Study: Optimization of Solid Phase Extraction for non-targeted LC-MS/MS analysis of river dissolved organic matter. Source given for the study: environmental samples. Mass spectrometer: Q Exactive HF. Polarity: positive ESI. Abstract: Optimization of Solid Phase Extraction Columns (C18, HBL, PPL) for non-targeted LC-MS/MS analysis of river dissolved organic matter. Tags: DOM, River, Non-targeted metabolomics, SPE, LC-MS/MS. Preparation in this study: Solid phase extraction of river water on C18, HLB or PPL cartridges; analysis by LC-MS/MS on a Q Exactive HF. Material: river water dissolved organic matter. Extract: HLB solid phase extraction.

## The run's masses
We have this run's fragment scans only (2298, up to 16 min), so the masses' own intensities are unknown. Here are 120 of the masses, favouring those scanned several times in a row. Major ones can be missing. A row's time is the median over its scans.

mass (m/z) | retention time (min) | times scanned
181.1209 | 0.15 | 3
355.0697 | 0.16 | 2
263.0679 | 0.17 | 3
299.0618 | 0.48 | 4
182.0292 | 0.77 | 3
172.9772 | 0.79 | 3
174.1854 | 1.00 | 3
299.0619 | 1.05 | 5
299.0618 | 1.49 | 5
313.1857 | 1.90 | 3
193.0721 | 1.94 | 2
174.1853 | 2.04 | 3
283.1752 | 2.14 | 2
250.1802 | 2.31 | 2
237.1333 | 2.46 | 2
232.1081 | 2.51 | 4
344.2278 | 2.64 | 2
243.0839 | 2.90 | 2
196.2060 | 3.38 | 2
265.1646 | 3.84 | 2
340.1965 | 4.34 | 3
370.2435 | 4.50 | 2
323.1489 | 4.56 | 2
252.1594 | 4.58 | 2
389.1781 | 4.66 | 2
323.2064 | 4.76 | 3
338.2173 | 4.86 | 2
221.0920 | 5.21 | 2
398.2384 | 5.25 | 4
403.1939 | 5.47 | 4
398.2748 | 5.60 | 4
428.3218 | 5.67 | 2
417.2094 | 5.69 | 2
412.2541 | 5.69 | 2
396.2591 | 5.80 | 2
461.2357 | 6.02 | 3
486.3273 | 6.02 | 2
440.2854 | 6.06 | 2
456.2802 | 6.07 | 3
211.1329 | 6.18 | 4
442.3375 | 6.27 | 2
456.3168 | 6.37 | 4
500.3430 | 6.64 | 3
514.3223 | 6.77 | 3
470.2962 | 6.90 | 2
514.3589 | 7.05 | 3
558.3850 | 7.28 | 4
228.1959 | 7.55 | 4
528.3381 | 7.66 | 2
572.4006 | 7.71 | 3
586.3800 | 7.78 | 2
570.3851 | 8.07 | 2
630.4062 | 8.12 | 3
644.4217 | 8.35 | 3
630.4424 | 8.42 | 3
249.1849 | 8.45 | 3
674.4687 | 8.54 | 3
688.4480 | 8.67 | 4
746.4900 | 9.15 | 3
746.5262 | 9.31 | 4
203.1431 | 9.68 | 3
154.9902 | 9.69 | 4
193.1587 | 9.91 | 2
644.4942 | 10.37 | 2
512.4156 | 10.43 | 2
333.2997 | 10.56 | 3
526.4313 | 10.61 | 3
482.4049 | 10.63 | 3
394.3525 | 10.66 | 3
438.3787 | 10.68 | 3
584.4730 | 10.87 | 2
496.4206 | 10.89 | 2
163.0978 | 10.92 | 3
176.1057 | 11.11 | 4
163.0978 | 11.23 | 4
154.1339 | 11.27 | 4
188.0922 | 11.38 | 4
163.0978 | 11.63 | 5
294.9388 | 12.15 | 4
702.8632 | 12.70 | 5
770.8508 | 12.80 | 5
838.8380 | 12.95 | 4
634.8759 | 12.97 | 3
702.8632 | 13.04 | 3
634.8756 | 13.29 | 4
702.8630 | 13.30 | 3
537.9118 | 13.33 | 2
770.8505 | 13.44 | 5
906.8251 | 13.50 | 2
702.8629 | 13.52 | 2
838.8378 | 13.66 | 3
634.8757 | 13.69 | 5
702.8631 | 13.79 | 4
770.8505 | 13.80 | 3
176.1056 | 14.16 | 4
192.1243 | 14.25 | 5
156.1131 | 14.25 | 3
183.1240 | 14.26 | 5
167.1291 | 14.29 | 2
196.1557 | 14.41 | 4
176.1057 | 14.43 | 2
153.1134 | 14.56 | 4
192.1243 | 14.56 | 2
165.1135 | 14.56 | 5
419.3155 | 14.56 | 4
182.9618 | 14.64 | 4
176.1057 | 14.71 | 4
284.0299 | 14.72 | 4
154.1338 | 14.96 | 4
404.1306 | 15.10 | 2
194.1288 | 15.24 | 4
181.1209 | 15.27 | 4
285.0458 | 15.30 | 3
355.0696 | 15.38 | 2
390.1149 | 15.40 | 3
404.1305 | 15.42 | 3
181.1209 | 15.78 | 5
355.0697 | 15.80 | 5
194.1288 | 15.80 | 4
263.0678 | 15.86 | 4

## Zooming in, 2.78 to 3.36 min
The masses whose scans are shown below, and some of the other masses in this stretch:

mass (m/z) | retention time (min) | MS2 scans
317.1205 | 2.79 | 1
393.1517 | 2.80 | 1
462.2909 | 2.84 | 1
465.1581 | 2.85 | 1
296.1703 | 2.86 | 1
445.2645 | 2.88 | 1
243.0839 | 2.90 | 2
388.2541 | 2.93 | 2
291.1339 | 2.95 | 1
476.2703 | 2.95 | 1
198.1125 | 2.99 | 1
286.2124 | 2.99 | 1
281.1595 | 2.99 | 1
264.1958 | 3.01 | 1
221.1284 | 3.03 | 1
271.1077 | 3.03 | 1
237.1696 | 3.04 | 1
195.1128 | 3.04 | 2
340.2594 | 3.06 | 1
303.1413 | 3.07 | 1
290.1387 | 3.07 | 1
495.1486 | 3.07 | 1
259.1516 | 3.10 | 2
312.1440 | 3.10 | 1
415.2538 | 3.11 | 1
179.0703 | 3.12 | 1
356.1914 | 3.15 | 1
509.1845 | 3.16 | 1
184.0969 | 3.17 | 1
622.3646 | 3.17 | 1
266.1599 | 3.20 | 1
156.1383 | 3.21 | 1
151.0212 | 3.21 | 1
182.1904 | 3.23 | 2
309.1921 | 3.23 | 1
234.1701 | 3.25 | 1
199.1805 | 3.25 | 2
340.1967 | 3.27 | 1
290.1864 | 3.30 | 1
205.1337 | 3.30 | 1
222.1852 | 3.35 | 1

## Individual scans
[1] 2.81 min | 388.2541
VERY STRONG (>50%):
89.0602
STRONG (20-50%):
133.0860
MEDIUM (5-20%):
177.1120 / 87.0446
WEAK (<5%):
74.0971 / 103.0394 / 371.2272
[M+NH4]+ of C16H34O9: Octaethylene glycol, OCCOCCOCCOCCOCCOCCOCCOCCO. Likely class: Organooxygen compounds.
Peak assignments: 87.0446 C4H7O2+; 89.0602 C4H9O2+ (piece *CCOCCO); 133.0860 C6H13O3+ (piece *CCOCCOCCO); 177.1120 C8H17O4+ (piece *CCOCCOCCOCCO)
Structure candidates for C16H34O9 [M+NH4]+, most likely first: Octaethylene glycol, OCCOCCOCCOCCOCCOCCOCCOCCO (0.91); something else (0.09)

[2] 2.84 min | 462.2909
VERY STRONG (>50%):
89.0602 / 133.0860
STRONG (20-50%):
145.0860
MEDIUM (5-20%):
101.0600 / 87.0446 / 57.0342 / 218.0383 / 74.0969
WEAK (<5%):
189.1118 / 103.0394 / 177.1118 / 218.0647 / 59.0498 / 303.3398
Ion C19H44NO11+, likely [M+NH4]+ of C19H40O11; structure open. Likely class: Glycerolipids.
Peak assignments: 57.0342 C3H5O+; 87.0446 C4H7O2+; 89.0602 C4H9O2+; 101.0600 C5H9O2+; 133.0860 C6H13O3+; 145.0860 C7H13O3+; 189.1118 C9H17O4+
Structure candidates for C19H40O11 [M+NH4]+, most likely first: OCCOCCOCCOCCOCC(O)COCCOCCOCCOCCO (in silico) (0.06); OCCOCCOCCOCCOCCOCC(O)COCCOCCOCCO (in silico) (0.05); something else (0.89)

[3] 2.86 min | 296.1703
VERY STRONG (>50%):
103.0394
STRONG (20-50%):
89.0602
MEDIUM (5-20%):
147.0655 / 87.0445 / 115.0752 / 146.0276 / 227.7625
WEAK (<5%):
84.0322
Ion formula C12H26NO7+; adduct and structure open.
Peak assignments: 87.0445 C4H7O2+; 89.0602 C4H9O2+; 103.0394 C4H7O3+; 115.0752 C6H11O2+; 147.0655 C6H11O4+

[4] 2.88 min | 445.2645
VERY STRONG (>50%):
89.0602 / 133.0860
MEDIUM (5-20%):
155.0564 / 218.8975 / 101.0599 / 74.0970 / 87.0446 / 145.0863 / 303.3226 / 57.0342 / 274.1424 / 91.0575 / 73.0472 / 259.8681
Appears at about the same time as scan 2, and the two masses fit one molecule, C19H40O11, as [M+NH4]+ there and [M+H]+ here. The ion is then C19H41O11+.
Peak assignments: 57.0342 C3H5O+; 87.0446 C4H7O2+; 89.0602 C4H9O2+; 101.0599 C5H9O2+; 133.0860 C6H13O3+; 145.0863 C7H13O3+

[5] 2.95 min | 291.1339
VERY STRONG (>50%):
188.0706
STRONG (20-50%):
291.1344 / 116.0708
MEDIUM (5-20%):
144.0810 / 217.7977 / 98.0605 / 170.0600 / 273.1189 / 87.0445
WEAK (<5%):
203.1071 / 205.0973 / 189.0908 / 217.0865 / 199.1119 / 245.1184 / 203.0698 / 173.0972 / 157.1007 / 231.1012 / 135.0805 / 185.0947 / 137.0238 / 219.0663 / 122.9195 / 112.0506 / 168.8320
Ion C15H19N2O4+, likely [M+H]+ of C15H18N2O4; structure open. Likely class: Indoles and derivatives.
Peak assignments: 87.0445 C4H7O2+; 98.0605 C5H8NO+; 116.0708 C5H10NO2+; 144.0810 C10H10N+; 170.0600 C11H8NO+; 188.0706 C11H10NO2+; 189.0908 C12H13O2+; 199.1119 C14H15O+; 203.1071 C13H15O2+; 205.0973 C11H13N2O2+; 217.0865 C13H13O3+; 291.1344 precursor

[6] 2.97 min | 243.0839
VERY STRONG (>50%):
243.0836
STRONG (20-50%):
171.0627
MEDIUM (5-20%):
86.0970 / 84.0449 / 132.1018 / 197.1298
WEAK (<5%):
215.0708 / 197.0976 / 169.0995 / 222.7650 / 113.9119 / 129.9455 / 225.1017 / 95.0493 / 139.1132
By mass alone: 84.0449 C4H6NO+. Possible markers: 84.0449 (glutamate or glutamine fragment).

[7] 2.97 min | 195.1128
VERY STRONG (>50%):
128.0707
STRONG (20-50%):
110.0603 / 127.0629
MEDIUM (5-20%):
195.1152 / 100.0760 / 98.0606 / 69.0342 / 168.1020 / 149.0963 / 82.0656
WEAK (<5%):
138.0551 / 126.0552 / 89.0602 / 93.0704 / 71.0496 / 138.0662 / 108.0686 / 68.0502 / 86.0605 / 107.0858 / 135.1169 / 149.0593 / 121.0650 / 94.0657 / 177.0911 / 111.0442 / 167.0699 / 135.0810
Ion formula C10H15N2O2+; adduct and structure open.
Peak assignments: 69.0342 C4H5O+; 82.0656 C5H8N+; 93.0704 C7H9+; 98.0606 C5H8NO+; 100.0760 C5H10NO+; 110.0603 C6H8NO+; 126.0552 C6H8NO2+; 128.0707 C6H10NO2+; 138.0551 C7H8NO2+; 168.1020 C9H14NO2+; 195.1152 precursor

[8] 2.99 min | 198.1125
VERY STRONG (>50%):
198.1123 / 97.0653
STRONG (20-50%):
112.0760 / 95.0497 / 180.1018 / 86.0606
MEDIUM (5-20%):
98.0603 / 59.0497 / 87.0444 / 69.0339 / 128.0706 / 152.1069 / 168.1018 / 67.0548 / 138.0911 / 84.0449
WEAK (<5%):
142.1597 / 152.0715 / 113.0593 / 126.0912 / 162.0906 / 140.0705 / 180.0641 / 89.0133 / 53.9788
Ion formula C10H16NO3+; adduct and structure open.
Peak assignments: 59.0497 C3H7O+; 67.0548 C5H7+; 69.0339 C4H5O+; 84.0449 C4H6NO+; 86.0606 C4H8NO+; 87.0444 C4H7O2+; 95.0497 C6H7O+; 97.0653 C6H9O+; 98.0603 C5H8NO+; 112.0760 C6H10NO+; 113.0593 C6H9O2+; 126.0912 C7H12NO+; 128.0706 C6H10NO2+; 138.0911 C8H12NO+; 140.0705 C7H10NO2+; 152.0715 C8H10NO2+; 152.1069 C9H14NO+; 162.0906 C10H12NO+; 168.1018 C9H14NO2+; 180.1018 C10H14NO2+; 198.1123 precursor

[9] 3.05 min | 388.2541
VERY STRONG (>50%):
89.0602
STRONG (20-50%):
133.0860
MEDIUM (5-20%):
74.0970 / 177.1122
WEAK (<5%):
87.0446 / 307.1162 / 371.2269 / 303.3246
[M+NH4]+ of C16H34O9: Octaethylene glycol, OCCOCCOCCOCCOCCOCCOCCOCCO. Likely class: Organooxygen compounds.
Peak assignments: 89.0602 C4H9O2+ (piece *CCOCCO); 133.0860 C6H13O3+ (piece *CCOCCOCCO); 177.1122 C8H17O4+ (piece *CCOCCOCCOCCO)
Structure candidates for C16H34O9 [M+NH4]+, most likely first: Octaethylene glycol, OCCOCCOCCOCCOCCOCCOCCOCCO (0.90); something else (0.10)

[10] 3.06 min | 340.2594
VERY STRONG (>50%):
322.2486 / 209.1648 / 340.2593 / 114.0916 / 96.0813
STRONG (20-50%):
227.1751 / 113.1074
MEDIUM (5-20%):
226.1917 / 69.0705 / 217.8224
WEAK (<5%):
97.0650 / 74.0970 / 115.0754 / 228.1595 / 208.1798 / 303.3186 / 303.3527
[M+H]+ of C18H33N3O3, probably O=C1CCCCCNC(=O)CCCCCNC(=O)CCCCCN1. Likely class: Lactams.
Peak assignments: 69.0705 C5H9+; 96.0813 C6H10N+; 113.1074 C6H13N2+; 114.0916 C6H12NO+; 209.1648 C12H21N2O+; 226.1917 C12H24N3O+; 227.1751 C12H23N2O2+; 322.2486 C18H32N3O2+; 340.2593 precursor
Structure candidates for C18H33N3O3 [M+H]+, most likely first: O=C1CCCCCNC(=O)CCCCCNC(=O)CCCCCN1 (0.75); something else (0.25)

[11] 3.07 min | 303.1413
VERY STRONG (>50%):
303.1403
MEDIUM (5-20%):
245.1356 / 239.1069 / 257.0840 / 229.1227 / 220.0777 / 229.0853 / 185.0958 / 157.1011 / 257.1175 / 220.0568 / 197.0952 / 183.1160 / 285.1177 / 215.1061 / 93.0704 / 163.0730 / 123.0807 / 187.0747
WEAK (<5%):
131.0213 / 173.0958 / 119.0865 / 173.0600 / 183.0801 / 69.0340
Ion formula probably C12H24NaO7+. This ion alone may not settle the call.

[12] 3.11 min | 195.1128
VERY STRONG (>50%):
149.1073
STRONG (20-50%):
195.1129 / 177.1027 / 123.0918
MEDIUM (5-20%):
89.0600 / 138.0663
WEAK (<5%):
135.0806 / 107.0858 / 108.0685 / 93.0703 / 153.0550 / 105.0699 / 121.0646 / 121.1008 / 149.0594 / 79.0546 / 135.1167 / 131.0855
Ion formula C10H15N2O2+; adduct and structure open.
Peak assignments: 123.0918 C7H11N2+; 149.1073 C9H13N2+; 177.1027 C10H13N2O+; 195.1129 precursor

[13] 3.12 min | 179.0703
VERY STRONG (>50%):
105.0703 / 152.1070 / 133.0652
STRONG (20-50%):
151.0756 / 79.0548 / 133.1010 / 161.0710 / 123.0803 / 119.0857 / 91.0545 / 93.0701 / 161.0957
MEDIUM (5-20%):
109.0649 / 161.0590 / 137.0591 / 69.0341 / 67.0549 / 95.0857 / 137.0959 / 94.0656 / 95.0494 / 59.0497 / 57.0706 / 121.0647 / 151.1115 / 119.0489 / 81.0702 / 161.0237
Precursor loses CO to 151.0756, CH2O2 to 133.0652, C2H2O3 to 105.0703, C3H2O3 to 93.0701. By mass alone: 151.0756 C9H11O2+, 123.0803 C8H11O+, 121.0647 C8H9O+, 119.0857 C9H11+, 119.0489 C8H7O+, 109.0649 C7H9O+, 105.0703 C8H9+, 95.0494 C6H7O+, 93.0701 C7H9+, 91.0545 C7H7+, 81.0702 C6H9+, 69.0341 C4H5O+. Possible markers: 91.0545 (benzyl or tropylium).

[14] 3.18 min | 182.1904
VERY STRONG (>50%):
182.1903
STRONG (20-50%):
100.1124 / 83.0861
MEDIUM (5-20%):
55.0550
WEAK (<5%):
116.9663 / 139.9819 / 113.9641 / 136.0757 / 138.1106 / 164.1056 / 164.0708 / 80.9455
Ion formula C12H24N+; adduct and structure open.
Peak assignments: 55.0550 C4H7+; 83.0861 C6H11+; 100.1124 C6H14N+; 182.1903 precursor

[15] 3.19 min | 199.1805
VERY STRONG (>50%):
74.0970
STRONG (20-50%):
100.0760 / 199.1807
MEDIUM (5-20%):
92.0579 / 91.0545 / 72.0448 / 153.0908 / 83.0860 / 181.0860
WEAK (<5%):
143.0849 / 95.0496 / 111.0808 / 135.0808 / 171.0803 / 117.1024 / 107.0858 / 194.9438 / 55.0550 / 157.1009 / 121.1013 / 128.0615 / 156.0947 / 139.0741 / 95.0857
Ion C11H23N2O+, likely [M+H]+ of C11H22N2O; structure open. Likely class: Organic carbonic acids and derivatives.
Peak assignments: 72.0448 C3H6NO+; 74.0970 C4H12N+; 83.0860 C6H11+; 91.0545 C7H7+; 95.0496 C6H7O+; 100.0760 C5H10NO+; 199.1807 precursor
Structure candidates for C11H22N2O [M+H]+, most likely first: 3-cyclohexyl-1,1-diethylurea, CCN(CC)C(=O)NC1CCCCC1 (0.32); 3-(cyclopentylmethyl)-1,1-diethylurea, CCN(CC)C(=O)NCC1CCCC1 (0.06); something else (0.62)

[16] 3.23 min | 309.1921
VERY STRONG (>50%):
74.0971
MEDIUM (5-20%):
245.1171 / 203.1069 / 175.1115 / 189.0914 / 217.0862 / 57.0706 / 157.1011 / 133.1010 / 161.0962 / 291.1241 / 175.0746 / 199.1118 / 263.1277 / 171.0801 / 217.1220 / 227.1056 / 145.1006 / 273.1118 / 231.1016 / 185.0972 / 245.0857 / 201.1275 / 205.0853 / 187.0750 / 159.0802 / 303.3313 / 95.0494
By mass alone: 157.1011 C12H13+, 133.1010 C10H13+, 95.0494 C6H7O+.

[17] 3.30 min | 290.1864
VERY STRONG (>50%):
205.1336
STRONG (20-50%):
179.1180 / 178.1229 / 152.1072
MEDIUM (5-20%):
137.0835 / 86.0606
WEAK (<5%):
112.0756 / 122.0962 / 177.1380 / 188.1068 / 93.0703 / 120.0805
Ion formula probably C16H24N3O2+.
Peak assignments: 86.0606 C4H8NO+; 112.0756 C6H10NO+; 152.1072 C9H14NO+; 178.1229 C11H16NO+; 179.1180 C10H15N2O+; 205.1336 C12H17N2O+

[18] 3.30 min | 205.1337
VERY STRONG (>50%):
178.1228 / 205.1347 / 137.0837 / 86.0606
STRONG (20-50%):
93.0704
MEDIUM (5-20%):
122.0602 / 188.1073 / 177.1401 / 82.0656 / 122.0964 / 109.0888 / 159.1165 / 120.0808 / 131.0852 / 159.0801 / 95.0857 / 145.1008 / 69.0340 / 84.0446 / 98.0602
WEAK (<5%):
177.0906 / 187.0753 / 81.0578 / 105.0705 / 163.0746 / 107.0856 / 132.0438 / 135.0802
Ion formula C12H17N2O+; adduct and structure open.
Peak assignments: 69.0340 C4H5O+; 82.0656 C5H8N+; 84.0446 C4H6NO+; 86.0606 C4H8NO+; 93.0704 C7H9+; 95.0857 C7H11+; 98.0602 C5H8NO+; 105.0705 C8H9+; 120.0808 C8H10N+; 122.0602 C7H8NO+; 122.0964 C8H12N+; 131.0852 C10H11+; 137.0837 C8H11NO+•; 145.1008 C11H13+; 159.0801 C11H11O+; 178.1228 C11H16NO+; 188.1073 C12H14NO+; 205.1347 precursor

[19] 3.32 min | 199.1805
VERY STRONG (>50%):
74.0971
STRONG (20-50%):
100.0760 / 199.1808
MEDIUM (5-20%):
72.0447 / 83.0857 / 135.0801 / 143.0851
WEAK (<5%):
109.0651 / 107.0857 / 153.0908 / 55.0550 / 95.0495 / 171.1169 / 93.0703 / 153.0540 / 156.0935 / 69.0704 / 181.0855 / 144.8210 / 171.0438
Ion C11H23N2O+, likely [M+H]+ of C11H22N2O; structure open. Likely class: Organic carbonic acids and derivatives.
Peak assignments: 72.0447 C3H6NO+; 74.0971 C4H12N+; 83.0857 C6H11+; 100.0760 C5H10NO+; 107.0857 C8H11+; 109.0651 C7H9O+; 199.1808 precursor
Structure candidates for C11H22N2O [M+H]+, most likely first: 3-cyclohexyl-1,1-diethylurea, CCN(CC)C(=O)NC1CCCCC1 (0.20); something else (0.80)

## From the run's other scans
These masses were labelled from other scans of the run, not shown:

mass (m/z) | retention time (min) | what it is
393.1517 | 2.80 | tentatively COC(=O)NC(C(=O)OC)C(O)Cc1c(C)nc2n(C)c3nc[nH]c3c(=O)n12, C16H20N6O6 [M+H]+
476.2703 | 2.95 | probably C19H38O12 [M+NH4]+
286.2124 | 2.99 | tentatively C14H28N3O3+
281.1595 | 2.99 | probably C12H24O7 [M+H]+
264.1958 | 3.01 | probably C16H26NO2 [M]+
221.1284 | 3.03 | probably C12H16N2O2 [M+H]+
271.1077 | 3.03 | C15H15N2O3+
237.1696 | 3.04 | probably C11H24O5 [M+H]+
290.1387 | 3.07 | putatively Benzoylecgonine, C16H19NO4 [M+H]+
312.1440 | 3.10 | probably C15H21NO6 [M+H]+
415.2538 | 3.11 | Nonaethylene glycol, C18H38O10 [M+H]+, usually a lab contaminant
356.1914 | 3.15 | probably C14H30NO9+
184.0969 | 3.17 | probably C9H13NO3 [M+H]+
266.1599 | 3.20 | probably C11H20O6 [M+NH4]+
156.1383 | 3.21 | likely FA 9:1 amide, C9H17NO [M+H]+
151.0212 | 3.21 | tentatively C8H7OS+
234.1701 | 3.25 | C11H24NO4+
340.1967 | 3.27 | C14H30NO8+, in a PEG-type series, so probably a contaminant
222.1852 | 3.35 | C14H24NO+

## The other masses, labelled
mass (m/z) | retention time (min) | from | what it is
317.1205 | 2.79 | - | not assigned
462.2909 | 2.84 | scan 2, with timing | probably [M+NH4]+ of the molecule that gives 445.2645 (C19H40O11), in a PEG-type series, so probably a contaminant
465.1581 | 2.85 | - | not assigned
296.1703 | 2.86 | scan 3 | C12H26NO7+, in a PEG-type series, so probably a contaminant
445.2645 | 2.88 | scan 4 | probably C19H40O11 [M+H]+, in a PEG-type series, so probably a contaminant
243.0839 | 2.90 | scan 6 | not assigned
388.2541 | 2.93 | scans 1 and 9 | Octaethylene glycol, C16H34O9 [M+NH4]+, usually a lab contaminant
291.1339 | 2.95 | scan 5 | probably C15H18N2O4 [M+H]+
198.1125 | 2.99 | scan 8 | C10H16NO3+
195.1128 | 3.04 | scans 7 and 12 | C10H15N2O2+
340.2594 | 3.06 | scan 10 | likely O=C1CCCCCNC(=O)CCCCCNC(=O)CCCCCN1, C18H33N3O3 [M+H]+, usually a lab contaminant
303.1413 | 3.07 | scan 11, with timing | probably [M+Na]+ of the molecule that gives 281.1595 (C12H24O7)
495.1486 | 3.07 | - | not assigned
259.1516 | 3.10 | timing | probably [M+Na]+ of the molecule that gives 237.1696 (C11H24O5)
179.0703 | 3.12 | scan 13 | not assigned
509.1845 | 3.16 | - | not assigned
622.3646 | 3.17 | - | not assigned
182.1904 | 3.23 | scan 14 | C12H24N+
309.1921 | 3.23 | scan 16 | not assigned
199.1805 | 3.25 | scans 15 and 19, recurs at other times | probably C11H22N2O [M+H]+ (perhaps background, or a peak's tail)
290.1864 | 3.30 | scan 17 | tentatively C16H24N3O2+
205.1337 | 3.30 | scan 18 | C12H17N2O+

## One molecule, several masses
- At 2.88 min, 2 masses probably come from one molecule, C19H40O11, in a PEG-type series, so probably a contaminant: 445.2645 [M+H]+ and 462.2909 [M+NH4]+.
- At 2.99 min, 2 masses probably come from one molecule, C12H24O7: 281.1595 [M+H]+ and 303.1413 [M+Na]+.
- At 3.04 min, 2 masses probably come from one molecule, C11H24O5: 237.1696 [M+H]+ and 259.1516 [M+Na]+.